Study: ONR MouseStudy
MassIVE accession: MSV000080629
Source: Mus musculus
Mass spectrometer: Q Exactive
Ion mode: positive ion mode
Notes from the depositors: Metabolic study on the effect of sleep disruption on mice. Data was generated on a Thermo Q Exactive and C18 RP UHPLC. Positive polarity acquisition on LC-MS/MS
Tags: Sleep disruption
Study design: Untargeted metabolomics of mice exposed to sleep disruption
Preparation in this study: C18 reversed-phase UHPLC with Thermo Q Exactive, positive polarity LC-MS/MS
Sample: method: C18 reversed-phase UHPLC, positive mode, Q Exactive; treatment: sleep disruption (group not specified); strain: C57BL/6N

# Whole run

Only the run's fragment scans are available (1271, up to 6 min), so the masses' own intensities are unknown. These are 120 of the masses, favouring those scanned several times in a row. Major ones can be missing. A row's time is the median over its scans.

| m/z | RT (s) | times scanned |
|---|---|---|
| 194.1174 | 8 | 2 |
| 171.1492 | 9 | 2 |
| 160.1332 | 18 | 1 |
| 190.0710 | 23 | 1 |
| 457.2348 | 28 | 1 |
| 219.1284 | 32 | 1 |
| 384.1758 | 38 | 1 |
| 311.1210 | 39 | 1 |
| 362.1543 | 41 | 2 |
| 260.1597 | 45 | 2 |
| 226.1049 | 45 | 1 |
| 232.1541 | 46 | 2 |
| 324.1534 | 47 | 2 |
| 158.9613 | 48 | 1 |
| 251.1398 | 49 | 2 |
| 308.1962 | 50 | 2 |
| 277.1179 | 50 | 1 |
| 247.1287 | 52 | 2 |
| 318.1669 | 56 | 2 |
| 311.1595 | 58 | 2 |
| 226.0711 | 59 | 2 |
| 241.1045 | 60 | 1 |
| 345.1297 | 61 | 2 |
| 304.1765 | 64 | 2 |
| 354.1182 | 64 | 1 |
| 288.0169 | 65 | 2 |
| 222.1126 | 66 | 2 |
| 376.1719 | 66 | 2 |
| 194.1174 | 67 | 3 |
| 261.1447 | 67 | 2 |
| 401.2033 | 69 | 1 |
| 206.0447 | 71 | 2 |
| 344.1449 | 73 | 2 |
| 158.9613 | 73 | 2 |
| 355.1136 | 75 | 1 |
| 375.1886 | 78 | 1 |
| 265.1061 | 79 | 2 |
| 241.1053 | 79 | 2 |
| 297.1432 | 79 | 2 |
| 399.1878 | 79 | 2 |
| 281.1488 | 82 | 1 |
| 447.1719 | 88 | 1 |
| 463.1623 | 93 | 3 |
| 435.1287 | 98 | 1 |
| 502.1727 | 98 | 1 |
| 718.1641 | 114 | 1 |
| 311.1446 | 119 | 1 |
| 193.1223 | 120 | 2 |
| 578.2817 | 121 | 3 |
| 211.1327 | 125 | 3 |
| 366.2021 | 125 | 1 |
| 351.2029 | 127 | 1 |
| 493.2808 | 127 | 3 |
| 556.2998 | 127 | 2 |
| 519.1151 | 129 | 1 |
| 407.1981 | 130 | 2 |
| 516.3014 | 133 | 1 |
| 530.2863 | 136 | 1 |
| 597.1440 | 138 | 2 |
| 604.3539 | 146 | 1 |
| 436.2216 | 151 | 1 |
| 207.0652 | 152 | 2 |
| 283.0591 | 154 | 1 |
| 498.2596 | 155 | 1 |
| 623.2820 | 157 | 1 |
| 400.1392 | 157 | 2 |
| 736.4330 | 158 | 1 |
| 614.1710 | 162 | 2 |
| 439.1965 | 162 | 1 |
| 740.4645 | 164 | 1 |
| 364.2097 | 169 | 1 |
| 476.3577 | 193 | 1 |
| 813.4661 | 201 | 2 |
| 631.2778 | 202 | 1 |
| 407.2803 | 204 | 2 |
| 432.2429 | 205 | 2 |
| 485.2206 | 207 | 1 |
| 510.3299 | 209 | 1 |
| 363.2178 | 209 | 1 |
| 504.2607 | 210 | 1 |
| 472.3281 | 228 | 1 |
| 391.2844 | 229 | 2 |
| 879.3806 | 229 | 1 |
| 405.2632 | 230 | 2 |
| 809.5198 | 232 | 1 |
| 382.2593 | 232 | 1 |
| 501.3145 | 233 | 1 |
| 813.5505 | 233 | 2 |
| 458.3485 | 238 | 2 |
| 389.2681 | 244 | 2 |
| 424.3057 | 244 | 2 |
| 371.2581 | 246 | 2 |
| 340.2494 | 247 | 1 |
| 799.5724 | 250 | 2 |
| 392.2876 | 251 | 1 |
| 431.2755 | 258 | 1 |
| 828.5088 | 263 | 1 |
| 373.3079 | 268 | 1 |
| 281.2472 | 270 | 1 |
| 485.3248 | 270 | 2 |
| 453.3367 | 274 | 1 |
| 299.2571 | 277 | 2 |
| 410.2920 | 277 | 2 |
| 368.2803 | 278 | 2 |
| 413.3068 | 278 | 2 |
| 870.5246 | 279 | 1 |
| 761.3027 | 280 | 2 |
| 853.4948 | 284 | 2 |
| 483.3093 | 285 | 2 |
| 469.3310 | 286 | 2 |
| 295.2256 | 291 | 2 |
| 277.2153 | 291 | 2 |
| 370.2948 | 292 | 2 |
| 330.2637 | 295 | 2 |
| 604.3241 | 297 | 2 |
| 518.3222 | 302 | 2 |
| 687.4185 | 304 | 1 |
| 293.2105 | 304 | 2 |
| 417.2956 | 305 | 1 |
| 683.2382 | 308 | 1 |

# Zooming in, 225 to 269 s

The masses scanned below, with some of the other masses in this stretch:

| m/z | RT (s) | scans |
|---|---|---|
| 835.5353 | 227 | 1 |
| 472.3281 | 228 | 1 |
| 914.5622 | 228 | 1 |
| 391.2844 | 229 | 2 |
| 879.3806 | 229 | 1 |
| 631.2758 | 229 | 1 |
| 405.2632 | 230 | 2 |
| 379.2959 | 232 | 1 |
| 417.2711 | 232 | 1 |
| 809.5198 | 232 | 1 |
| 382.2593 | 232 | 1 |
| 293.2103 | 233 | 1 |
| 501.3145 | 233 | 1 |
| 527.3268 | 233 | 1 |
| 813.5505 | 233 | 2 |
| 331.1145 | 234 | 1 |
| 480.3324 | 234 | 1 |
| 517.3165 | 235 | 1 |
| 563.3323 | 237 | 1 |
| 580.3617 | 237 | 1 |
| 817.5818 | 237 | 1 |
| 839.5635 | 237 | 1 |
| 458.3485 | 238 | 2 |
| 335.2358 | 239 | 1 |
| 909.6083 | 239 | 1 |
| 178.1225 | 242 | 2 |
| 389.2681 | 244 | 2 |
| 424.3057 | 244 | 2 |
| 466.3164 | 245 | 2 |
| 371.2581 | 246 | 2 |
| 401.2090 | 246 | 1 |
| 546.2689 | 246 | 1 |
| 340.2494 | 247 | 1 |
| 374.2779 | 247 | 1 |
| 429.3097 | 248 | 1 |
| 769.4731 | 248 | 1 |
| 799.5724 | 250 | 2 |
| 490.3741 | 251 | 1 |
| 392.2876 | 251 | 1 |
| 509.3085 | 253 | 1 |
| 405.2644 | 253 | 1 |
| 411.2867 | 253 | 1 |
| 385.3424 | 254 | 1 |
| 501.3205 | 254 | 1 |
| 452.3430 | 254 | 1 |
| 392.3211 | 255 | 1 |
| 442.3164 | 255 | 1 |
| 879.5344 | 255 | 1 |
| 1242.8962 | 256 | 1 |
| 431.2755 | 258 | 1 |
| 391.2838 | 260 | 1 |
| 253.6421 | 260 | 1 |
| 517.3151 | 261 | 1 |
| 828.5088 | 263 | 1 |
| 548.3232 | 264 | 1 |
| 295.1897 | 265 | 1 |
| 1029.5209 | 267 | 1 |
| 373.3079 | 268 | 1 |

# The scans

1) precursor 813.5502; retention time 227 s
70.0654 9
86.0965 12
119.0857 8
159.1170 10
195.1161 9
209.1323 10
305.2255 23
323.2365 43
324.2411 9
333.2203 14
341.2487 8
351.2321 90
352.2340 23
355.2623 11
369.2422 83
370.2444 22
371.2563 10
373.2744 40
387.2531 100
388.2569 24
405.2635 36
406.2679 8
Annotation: Small ions: 159.1170 C12H15+, 119.0857 C9H11+, 86.0965 C5H12N+, 70.0654 C4H8N+.

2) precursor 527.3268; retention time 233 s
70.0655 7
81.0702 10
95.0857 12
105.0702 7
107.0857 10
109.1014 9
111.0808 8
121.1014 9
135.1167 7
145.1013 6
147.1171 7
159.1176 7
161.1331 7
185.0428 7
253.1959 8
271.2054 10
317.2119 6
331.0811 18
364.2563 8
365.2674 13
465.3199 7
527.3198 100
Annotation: Small ions: 161.1331 C12H17+, 159.1176 C12H15+, 147.1171 C11H15+, 145.1013 C11H13+, 135.1167 C10H15+, 121.1014 C9H13+, 111.0808 C7H11O+, 109.1014 C8H13+, 107.0857 C8H11+, 105.0702 C8H9+, 95.0857 C7H11+, 81.0702 C6H9+, 70.0655 C4H8N+. Often a marker: 70.0655 (proline immonium); isomers are possible.

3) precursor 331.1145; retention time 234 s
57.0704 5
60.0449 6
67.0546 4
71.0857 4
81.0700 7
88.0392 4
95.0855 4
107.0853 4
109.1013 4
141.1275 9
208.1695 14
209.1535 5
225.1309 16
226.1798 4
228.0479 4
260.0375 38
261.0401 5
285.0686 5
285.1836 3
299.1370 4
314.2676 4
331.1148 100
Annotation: Composition C16H20NaO6+; not identified further. This ion alone may not settle the call.

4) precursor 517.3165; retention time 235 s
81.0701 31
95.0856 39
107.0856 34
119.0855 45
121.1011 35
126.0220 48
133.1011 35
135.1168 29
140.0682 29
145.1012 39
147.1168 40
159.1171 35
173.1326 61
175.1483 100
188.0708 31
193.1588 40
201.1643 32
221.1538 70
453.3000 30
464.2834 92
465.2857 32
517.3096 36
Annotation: C30H45O7+; most likely C30H44O7 as [M+H]+. No structure assigned.
Assigned peaks: 81.0701 C6H9+ | 95.0856 C7H11+ | 107.0856 C8H11+ | 119.0855 C9H11+ | 121.1011 C9H13+ | 133.1011 C10H13+ | 135.1168 C10H15+ | 145.1012 C11H13+ | 147.1168 C11H15+ | 159.1171 C12H15+ | 173.1326 C13H17+ | 175.1483 C13H19+ | 193.1588 C13H21O+ | 201.1643 C15H21+ | 221.1538 C14H21O2+ | 453.3000 C29H41O4+ (CH2O2 + H2O lost)

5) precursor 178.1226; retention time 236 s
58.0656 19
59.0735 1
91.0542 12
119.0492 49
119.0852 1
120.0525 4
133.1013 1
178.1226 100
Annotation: Composition C11H16NO+; not identified further.
Assigned peaks: 58.0656 C3H8N+ | 91.0542 C7H7+ (C4H9NO lost) | 119.0492 C8H7O+ (C3H9N lost) | 178.1226 C11H16NO+ precursor
Ranked candidates for C11H16NO [M]+: 0.34 (3-formylphenyl)methyl-trimethylazanium, C[N+](C)(C)Cc1cccc(C=O)c1 | 0.27 (2-formylphenyl)methyl-trimethylazanium, C[N+](C)(C)Cc1ccccc1C=O | 0.16 trimethyl(phenacyl)azanium, C[N+](C)(C)CC(=O)c1ccccc1 | 0.04 (4-formylphenyl)methyl-trimethylazanium, C[N+](C)(C)Cc1ccc(C=O)cc1 | 0.19 none of these

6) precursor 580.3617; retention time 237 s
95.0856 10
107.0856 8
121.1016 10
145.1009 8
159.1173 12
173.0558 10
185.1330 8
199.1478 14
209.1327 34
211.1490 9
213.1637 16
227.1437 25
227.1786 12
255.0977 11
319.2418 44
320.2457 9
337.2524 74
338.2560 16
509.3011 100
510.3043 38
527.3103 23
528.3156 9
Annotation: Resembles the [M+H]+ spectrum of Citrulline-CA (CC(CCC(=O)NC(CCCNC(N)=O)C(=O)O)C1CCC2C3C(O)CC4CC(O)CCC4(C)C3CC(O)C12C, m/z 566.3800); the precursor differs by +O -H2. So [M+H]+ of C30H49N3O8. Treat the relationship as a lead only.
Assigned peaks: 159.1173 C12H15+ | 173.0558 C6H9N2O4+ | 185.1330 C14H17+ | 199.1478 C15H19+ | 209.1327 C16H17+ | 211.1490 C16H19+ | 213.1637 C16H21+ | 227.1437 C16H19O+ | 227.1786 C17H23+ | 255.0977 C11H15N2O5+ | 337.2524 C24H33O+ | 509.3011 C30H41N2O5+

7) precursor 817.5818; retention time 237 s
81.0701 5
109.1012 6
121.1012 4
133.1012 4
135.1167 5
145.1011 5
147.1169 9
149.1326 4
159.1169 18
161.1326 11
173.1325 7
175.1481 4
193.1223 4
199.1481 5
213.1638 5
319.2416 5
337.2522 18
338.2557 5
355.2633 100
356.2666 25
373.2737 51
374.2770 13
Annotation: Composition C48H81O10+; not identified further. Class: Steroids and steroid derivatives.
Assigned peaks: 81.0701 C6H9+ | 109.1012 C8H13+ | 121.1012 C9H13+ | 133.1012 C10H13+ | 135.1167 C10H15+ | 145.1011 C11H13+ | 147.1169 C11H15+ | 149.1326 C11H17+ | 159.1169 C12H15+ | 161.1326 C12H17+ | 173.1325 C13H17+ | 175.1481 C13H19+ | 193.1223 C12H17O2+ | 199.1481 C15H19+ | 213.1638 C16H21+ | 319.2416 C24H31+ | 337.2522 C24H33O+ | 355.2633 C24H35O2+ | 373.2737 C24H37O3+

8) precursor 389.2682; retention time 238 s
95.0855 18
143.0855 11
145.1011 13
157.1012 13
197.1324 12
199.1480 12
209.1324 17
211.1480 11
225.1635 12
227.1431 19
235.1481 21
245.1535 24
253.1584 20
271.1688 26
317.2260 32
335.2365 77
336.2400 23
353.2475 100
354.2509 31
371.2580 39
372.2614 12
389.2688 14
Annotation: Composition C24H37O4+; not identified further. Class: Steroids and steroid derivatives. Possibly formed in the source.
Assigned peaks: 95.0855 C7H11+ | 143.0855 C11H11+ | 145.1011 C11H13+ | 157.1012 C12H13+ | 197.1324 C15H17+ | 199.1480 C15H19+ | 209.1324 C16H17+ | 211.1480 C16H19+ | 225.1635 C17H21+ | 227.1431 C16H19O+ | 245.1535 C16H21O2+ | 271.1688 C18H23O2+ | 317.2260 C24H29+ | 335.2365 C24H31O+ (3 H2O lost) | 353.2475 C24H33O2+ (2 H2O lost) | 371.2580 C24H35O3+ (H2O lost) | 389.2688 C24H37O4+ precursor

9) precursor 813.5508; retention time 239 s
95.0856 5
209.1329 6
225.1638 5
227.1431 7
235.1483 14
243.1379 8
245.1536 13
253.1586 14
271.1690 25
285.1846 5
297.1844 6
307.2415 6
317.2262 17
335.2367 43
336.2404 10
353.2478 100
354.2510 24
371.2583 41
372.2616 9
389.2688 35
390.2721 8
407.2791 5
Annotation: Composition C48H77O10+; not identified further. Class: Steroids and steroid derivatives.
Assigned peaks: 95.0856 C7H11+ | 209.1329 C16H17+ | 225.1638 C17H21+ | 227.1431 C16H19O+ | 235.1483 C18H19+ | 243.1379 C16H19O2+ | 245.1536 C16H21O2+ | 253.1586 C18H21O+ | 271.1690 C18H23O2+ | 285.1846 C19H25O2+ | 297.1844 C20H25O2+ | 307.2415 C23H31+ | 317.2262 C24H29+ | 335.2367 C24H31O+ | 353.2478 C24H33O2+ | 371.2583 C24H35O3+ | 389.2688 C24H37O4+ | 407.2791 C24H39O5+

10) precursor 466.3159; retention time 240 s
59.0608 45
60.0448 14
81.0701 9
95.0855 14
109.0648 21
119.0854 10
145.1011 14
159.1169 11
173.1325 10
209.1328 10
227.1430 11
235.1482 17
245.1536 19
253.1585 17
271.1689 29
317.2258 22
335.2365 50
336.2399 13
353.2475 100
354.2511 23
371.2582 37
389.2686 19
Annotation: C26H44NO6+; most likely C26H40O6 as [M+NH4]+. No structure assigned. Class: Steroids and steroid derivatives.
Assigned peaks: 81.0701 C6H9+ | 95.0855 C7H11+ | 109.0648 C7H9O+ | 119.0854 C9H11+ | 145.1011 C11H13+ | 159.1169 C12H15+ | 173.1325 C13H17+ | 209.1328 C16H17+ | 227.1430 C16H19O+ | 235.1482 C18H19+ | 245.1536 C16H21O2+ | 253.1585 C18H21O+ | 317.2258 C24H29+ | 335.2365 C24H31O+ | 353.2475 C24H33O2+ | 371.2582 C24H35O3+ | 389.2686 C24H37O4+ (C2H7NO2 lost)

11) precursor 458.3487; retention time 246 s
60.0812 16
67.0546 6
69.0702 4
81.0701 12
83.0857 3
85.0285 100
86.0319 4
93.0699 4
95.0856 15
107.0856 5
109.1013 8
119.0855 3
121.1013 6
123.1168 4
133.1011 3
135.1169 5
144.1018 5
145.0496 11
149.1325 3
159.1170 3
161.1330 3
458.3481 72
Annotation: Fragments are those of a acylcarnitine. Mass fits CAR 18:1;O2, C25H47NO6, as [M+H]+.
Assigned peaks: 60.0812 C3H10N+ | 67.0546 C5H7+ | 81.0701 C6H9+ | 85.0285 C4H5O2+ | 95.0856 C7H11+ | 107.0856 C8H11+ | 109.1013 C8H13+ | 121.1013 C9H13+ | 123.1168 C9H15+ | 135.1169 C10H15+ | 144.1018 C7H14NO2+ | 145.0496 C6H9O4+ | 458.3481 C25H48NO6+ precursor

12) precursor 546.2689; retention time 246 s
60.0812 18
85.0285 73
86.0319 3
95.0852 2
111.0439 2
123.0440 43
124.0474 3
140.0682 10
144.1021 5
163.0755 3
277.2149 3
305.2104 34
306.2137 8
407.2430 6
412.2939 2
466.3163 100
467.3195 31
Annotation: C26H44NO9S+; most likely C26H43NO9S as [M+H]+. No structure assigned. A better scan would help confirm this.
Assigned peaks: 60.0812 C3H10N+ | 85.0285 C4H5O2+ | 123.0440 C7H7O2+ | 144.1021 C7H14NO2+ | 305.2104 C19H29O3+ | 407.2430 C23H35O6+ | 466.3163 C26H44NO6+ (SO3 lost)
Ranked candidates for C26H43NO9S [M+H]+: 0.16 C[N+](C)(C)CC(CC(=O)[O-])OC(=O)CCCCCCCCCCCCc1cc(O)cc(OS(=O)(=O)O)c1 (in silico) | 0.84 none of these

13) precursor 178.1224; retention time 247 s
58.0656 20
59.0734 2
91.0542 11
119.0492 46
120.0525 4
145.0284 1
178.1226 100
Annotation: Composition C11H16NO+; not identified further. Class: Benzene and substituted derivatives.
Assigned peaks: 58.0656 C3H8N+ | 91.0542 C7H7+ (C4H9NO lost) | 119.0492 C8H7O+ (C3H9N lost) | 178.1226 C11H16NO+ precursor
Ranked candidates for C11H16NO [M]+: 0.34 (3-formylphenyl)methyl-trimethylazanium, C[N+](C)(C)Cc1cccc(C=O)c1 | 0.27 (2-formylphenyl)methyl-trimethylazanium, C[N+](C)(C)Cc1ccccc1C=O | 0.16 trimethyl(phenacyl)azanium, C[N+](C)(C)CC(=O)c1ccccc1 | 0.04 (4-formylphenyl)methyl-trimethylazanium, C[N+](C)(C)Cc1ccc(C=O)cc1 | 0.19 none of these

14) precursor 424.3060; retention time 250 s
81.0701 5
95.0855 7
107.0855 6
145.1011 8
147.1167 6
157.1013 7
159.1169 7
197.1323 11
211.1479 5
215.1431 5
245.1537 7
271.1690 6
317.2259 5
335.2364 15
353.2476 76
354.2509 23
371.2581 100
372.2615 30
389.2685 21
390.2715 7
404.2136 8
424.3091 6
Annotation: [M+NH4]+ of C24H38O5; probably 3-Dehydrocholic acid, CC(CCC(=O)O)C1CCC2C3C(O)CC4CC(=O)CCC4(C)C3CC(O)C12C or a near isomer. Class: Steroids and steroid derivatives.
Assigned peaks: 81.0701 C6H9+ | 95.0855 C7H11+ | 107.0855 C8H11+ | 145.1011 C11H13+ | 147.1167 C11H15+ | 157.1013 C12H13+ | 159.1169 C12H15+ | 197.1323 C15H17+ | 211.1479 C16H19+ | 215.1431 C15H19O+ | 335.2364 C24H31O+ | 353.2476 C24H33O2+ | 371.2581 C24H35O3+ (2 H2O + NH3 lost) | 389.2685 C24H37O4+ (H2O + NH3 lost) | 424.3091 C24H42NO5+ precursor
Ranked candidates for C24H38O5 [M+NH4]+: 0.38 3-Dehydrocholic acid, CC(CCC(=O)O)C1CCC2C3C(O)CC4CC(=O)CCC4(C)C3CC(O)C12C | 0.62 none of these

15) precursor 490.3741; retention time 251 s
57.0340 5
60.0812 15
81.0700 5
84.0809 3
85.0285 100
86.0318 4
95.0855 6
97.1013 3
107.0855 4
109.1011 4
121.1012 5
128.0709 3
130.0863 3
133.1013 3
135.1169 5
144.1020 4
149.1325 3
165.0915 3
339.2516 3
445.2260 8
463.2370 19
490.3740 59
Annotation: Tentative composition C26H52NO7+. This ion alone may not settle the call.
Assigned peaks: 57.0340 C3H5O+ | 60.0812 C3H10N+ | 81.0700 C6H9+ | 85.0285 C4H5O2+ | 95.0855 C7H11+ | 121.1012 C9H13+ | 135.1169 C10H15+ | 144.1020 C7H14NO2+ | 490.3740 C26H52NO7+ precursor

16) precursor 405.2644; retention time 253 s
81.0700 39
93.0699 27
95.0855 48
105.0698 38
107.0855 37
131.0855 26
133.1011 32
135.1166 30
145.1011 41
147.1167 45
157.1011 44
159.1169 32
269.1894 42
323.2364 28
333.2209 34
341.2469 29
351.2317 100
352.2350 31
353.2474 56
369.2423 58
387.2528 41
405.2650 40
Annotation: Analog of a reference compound (COC(=O)CCC(C)C1CCC2C3C(=O)C(O)C4CC(O)CCC4(C)C3CCC12C); mass difference -16.0313, -CH4. Likely C24H36O5, observed as [M+H]+. Treat the relationship as a lead only.
Assigned peaks: 81.0700 C6H9+ | 93.0699 C7H9+ | 95.0855 C7H11+ | 105.0698 C8H9+ | 107.0855 C8H11+ | 131.0855 C10H11+ | 133.1011 C10H13+ | 135.1166 C10H15+ | 145.1011 C11H13+ | 147.1167 C11H15+ | 157.1011 C12H13+ | 159.1169 C12H15+ | 341.2469 C23H33O2+ (CH2O2 + H2O lost) | 351.2317 C24H31O2+ (3 H2O lost) | 369.2423 C24H33O3+ (2 H2O lost) | 387.2528 C24H35O4+ (H2O lost) | 405.2650 C24H37O5+ precursor

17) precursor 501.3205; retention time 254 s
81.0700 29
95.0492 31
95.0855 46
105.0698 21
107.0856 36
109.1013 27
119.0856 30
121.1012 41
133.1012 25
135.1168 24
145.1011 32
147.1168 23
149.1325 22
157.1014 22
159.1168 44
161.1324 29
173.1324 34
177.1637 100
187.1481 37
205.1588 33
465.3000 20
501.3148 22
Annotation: Composition C30H45O6+; not identified further. Class: Prenol lipids.
Assigned peaks: 81.0700 C6H9+ | 95.0492 C6H7O+ | 95.0855 C7H11+ | 105.0698 C8H9+ | 107.0856 C8H11+ | 109.1013 C8H13+ | 119.0856 C9H11+ | 121.1012 C9H13+ | 133.1012 C10H13+ | 135.1168 C10H15+ | 145.1011 C11H13+ | 147.1168 C11H15+ | 149.1325 C11H17+ | 157.1014 C12H13+ | 159.1168 C12H15+ | 161.1324 C12H17+ | 173.1324 C13H17+ | 177.1637 C13H21+ | 187.1481 C14H19+ | 205.1588 C14H21O+ | 465.3000 C30H41O4+ (2 H2O lost)

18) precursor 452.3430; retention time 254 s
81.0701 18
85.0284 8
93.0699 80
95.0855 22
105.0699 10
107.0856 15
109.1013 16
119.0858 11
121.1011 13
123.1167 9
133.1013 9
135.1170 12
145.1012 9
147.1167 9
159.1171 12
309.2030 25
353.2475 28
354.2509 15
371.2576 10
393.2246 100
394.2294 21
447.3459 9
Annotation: Small ions: 159.1171 C12H15+, 147.1167 C11H15+, 145.1012 C11H13+, 135.1170 C10H15+, 133.1013 C10H13+, 123.1167 C9H15+, 121.1011 C9H13+, 119.0858 C9H11+, 109.1013 C8H13+, 107.0856 C8H11+, 105.0699 C8H9+, 95.0855 C7H11+, 93.0699 C7H9+, 85.0284 C4H5O2+, 81.0701 C6H9+.

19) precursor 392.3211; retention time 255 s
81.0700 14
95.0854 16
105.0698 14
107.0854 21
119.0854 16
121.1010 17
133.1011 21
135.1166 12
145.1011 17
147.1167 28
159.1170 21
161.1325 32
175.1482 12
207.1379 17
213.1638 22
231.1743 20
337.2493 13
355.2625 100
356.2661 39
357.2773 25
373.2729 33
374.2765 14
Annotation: Small ions: 161.1325 C12H17+, 159.1170 C12H15+, 147.1167 C11H15+, 145.1011 C11H13+, 135.1166 C10H15+, 133.1011 C10H13+, 121.1010 C9H13+, 119.0854 C9H11+, 107.0854 C8H11+, 105.0698 C8H9+, 95.0854 C7H11+, 81.0700 C6H9+.

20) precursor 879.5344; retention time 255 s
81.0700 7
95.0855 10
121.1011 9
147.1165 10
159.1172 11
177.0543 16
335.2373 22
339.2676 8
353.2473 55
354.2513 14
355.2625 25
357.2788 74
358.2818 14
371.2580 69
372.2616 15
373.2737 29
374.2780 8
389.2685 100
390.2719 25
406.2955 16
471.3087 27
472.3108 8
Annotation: Small ions: 159.1172 C12H15+, 147.1165 C11H15+, 121.1011 C9H13+, 95.0855 C7H11+, 81.0700 C6H9+.

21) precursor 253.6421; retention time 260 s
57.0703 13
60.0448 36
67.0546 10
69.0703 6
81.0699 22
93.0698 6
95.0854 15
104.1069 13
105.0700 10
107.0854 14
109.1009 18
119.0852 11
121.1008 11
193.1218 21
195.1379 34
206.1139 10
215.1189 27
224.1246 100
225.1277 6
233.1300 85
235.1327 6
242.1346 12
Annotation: Not annotated.

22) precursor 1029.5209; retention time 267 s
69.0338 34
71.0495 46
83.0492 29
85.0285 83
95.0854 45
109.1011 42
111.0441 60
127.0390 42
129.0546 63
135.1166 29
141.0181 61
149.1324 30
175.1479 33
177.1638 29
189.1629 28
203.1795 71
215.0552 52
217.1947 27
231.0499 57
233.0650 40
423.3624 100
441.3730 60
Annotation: [M+H]+ of C51H80O21; probably 3-(4'O-Malonyl)Rha(1-2)Gal(1-2)GluA-Soyasaponenol B( NMR), CC1OC(OC2C(OC3C(OC4CCC5(C)C(CCC6(C)C5CC=C5C7CC(C)(C)CC(O)C7(C)CCC56C)C4(C)CO)OC(C(=O)O)C(O)C3O)OC(CO)C(O)C2O)C(O)C(O)C1OC(=O)CC(=O)O or a near isomer.
Assigned peaks: 69.0338 C4H5O+ | 71.0495 C4H7O+ | 83.0492 C5H7O+ | 85.0285 C4H5O2+ | 95.0854 C7H11+ | 109.1011 C8H13+ | 111.0441 C6H7O2+ | 127.0390 C6H7O3+ | 129.0546 C6H9O3+ | 135.1166 C10H15+ | 141.0181 C6H5O4+ | 149.1324 C11H17+ | 175.1479 C13H19+ | 177.1638 C13H21+ | 189.1629 C14H21+ | 203.1795 C15H23+ | 215.0552 C9H11O6+ | 217.1947 C16H25+ | 231.0499 C9H11O7+ | 233.0650 C9H13O7+ | 423.3624 C30H47O+ | 441.3730 C30H49O2+
Ranked candidates for C51H80O21 [M+H]+: 0.13 3-(4'O-Malonyl)Rha(1-2)Gal(1-2)GluA-Soyasaponenol B( NMR), CC1OC(OC2C(OC3C(OC4CCC5(C)C(CCC6(C)C5CC=C5C7CC(C)(C)CC(O)C7(C)CCC56C)C4(C)CO)OC(C(=O)O)C(O)C3O)OC(CO)C(O)C2O)C(O)C(O)C1OC(=O)CC(=O)O | 0.04 Pisumsaponin I, CC1OC(OC2C(OC3C(OC4CCC5(C)C(CCC6(C)C5CC=C5C7CC(C)(C)CC(OC(=O)CC(=O)O)C7(C)CCC56C)C4(C)CO)OC(C(=O)O)C(O)C3O)OC(CO)C(O)C2O)C(O)C(O)C1O | 0.83 none of these

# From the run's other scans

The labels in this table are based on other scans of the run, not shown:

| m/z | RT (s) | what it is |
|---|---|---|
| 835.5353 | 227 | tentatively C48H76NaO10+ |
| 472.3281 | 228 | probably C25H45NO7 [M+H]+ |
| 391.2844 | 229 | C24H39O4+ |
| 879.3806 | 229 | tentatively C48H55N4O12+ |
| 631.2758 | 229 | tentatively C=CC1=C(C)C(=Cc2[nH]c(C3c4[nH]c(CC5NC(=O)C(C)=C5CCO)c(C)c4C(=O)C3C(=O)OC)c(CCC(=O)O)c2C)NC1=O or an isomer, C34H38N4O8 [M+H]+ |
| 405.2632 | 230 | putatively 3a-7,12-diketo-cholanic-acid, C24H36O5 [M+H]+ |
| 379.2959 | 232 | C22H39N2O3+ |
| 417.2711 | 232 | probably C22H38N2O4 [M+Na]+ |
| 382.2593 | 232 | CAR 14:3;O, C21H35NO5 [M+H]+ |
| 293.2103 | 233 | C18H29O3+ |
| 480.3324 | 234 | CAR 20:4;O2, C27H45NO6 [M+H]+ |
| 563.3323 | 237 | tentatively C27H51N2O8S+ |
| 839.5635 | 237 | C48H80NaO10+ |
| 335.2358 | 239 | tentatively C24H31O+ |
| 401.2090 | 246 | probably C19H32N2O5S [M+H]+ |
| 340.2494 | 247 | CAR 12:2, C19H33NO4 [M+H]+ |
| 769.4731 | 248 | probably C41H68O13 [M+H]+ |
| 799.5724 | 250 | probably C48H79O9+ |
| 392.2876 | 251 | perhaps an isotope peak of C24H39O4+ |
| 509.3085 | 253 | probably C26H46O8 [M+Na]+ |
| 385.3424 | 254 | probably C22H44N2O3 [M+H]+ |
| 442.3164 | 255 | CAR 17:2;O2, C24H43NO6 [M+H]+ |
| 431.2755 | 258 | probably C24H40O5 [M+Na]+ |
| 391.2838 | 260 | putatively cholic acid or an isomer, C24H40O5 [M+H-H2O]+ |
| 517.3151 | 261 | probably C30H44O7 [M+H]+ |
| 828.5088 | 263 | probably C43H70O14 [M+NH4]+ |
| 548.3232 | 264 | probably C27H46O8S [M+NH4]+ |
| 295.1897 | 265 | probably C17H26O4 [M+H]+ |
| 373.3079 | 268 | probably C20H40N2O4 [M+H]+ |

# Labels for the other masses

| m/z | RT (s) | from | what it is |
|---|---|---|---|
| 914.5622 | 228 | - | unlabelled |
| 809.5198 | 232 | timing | probably [2M+H]+ of the molecule that gives 405.2632 (putatively 3a-7,12-diketo-cholanic-acid) |
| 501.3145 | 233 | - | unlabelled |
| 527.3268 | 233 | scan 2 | unlabelled |
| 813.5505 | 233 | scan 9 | C48H77O10+ |
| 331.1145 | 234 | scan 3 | probably C16H20NaO6+ |
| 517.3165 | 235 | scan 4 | probably C30H44O7 [M+H]+ |
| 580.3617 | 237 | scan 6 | probably C30H49N3O8 [M+H]+ |
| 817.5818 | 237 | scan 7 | C48H81O10+ |
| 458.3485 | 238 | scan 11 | CAR 18:1;O2, C25H47NO6 [M+H]+ |
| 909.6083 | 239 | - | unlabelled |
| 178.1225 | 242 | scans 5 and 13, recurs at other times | C11H16NO+ (perhaps background, or a peak's tail) |
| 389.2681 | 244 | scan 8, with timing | probably [M+H-H2O]+ of the molecule that gives 424.3057 (likely 3-Dehydrocholic acid or an isomer) |
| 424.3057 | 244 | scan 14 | likely 3-Dehydrocholic acid or an isomer, C24H38O5 [M+NH4]+ |
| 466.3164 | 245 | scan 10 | probably C26H40O6 [M+NH4]+ |
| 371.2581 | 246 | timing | probably [M+H-2H2O]+ of the molecule that gives 424.3057 (likely 3-Dehydrocholic acid or an isomer) |
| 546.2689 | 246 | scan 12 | probably C26H43NO9S [M+H]+ |
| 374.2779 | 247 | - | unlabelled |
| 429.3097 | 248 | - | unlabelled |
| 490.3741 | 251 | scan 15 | tentatively C26H52NO7+ |
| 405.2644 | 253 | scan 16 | probably C24H36O5 [M+H]+ |
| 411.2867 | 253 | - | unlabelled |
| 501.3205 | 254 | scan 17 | C30H45O6+ |
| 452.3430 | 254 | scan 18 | unlabelled |
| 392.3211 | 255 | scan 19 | unlabelled |
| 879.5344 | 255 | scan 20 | unlabelled |
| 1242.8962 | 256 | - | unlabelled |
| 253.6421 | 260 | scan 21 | unlabelled |
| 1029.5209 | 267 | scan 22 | likely 3-(4'O-Malonyl)Rha(1-2)Gal(1-2)GluA-Soyasaponenol B( NMR) or an isomer, C51H80O21 [M+H]+ |

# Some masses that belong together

- At 230 s, 2 masses probably come from one molecule, putatively 3a-7,12-diketo-cholanic-acid (C24H36O5): 405.2632 [M+H]+ and 809.5198 [2M+H]+.
- At 244 s, 3 masses probably come from one molecule, likely 3-Dehydrocholic acid or an isomer (C24H38O5): 424.3057 [M+NH4]+, 389.2681 [M+H-H2O]+ and 371.2581 [M+H-2H2O]+.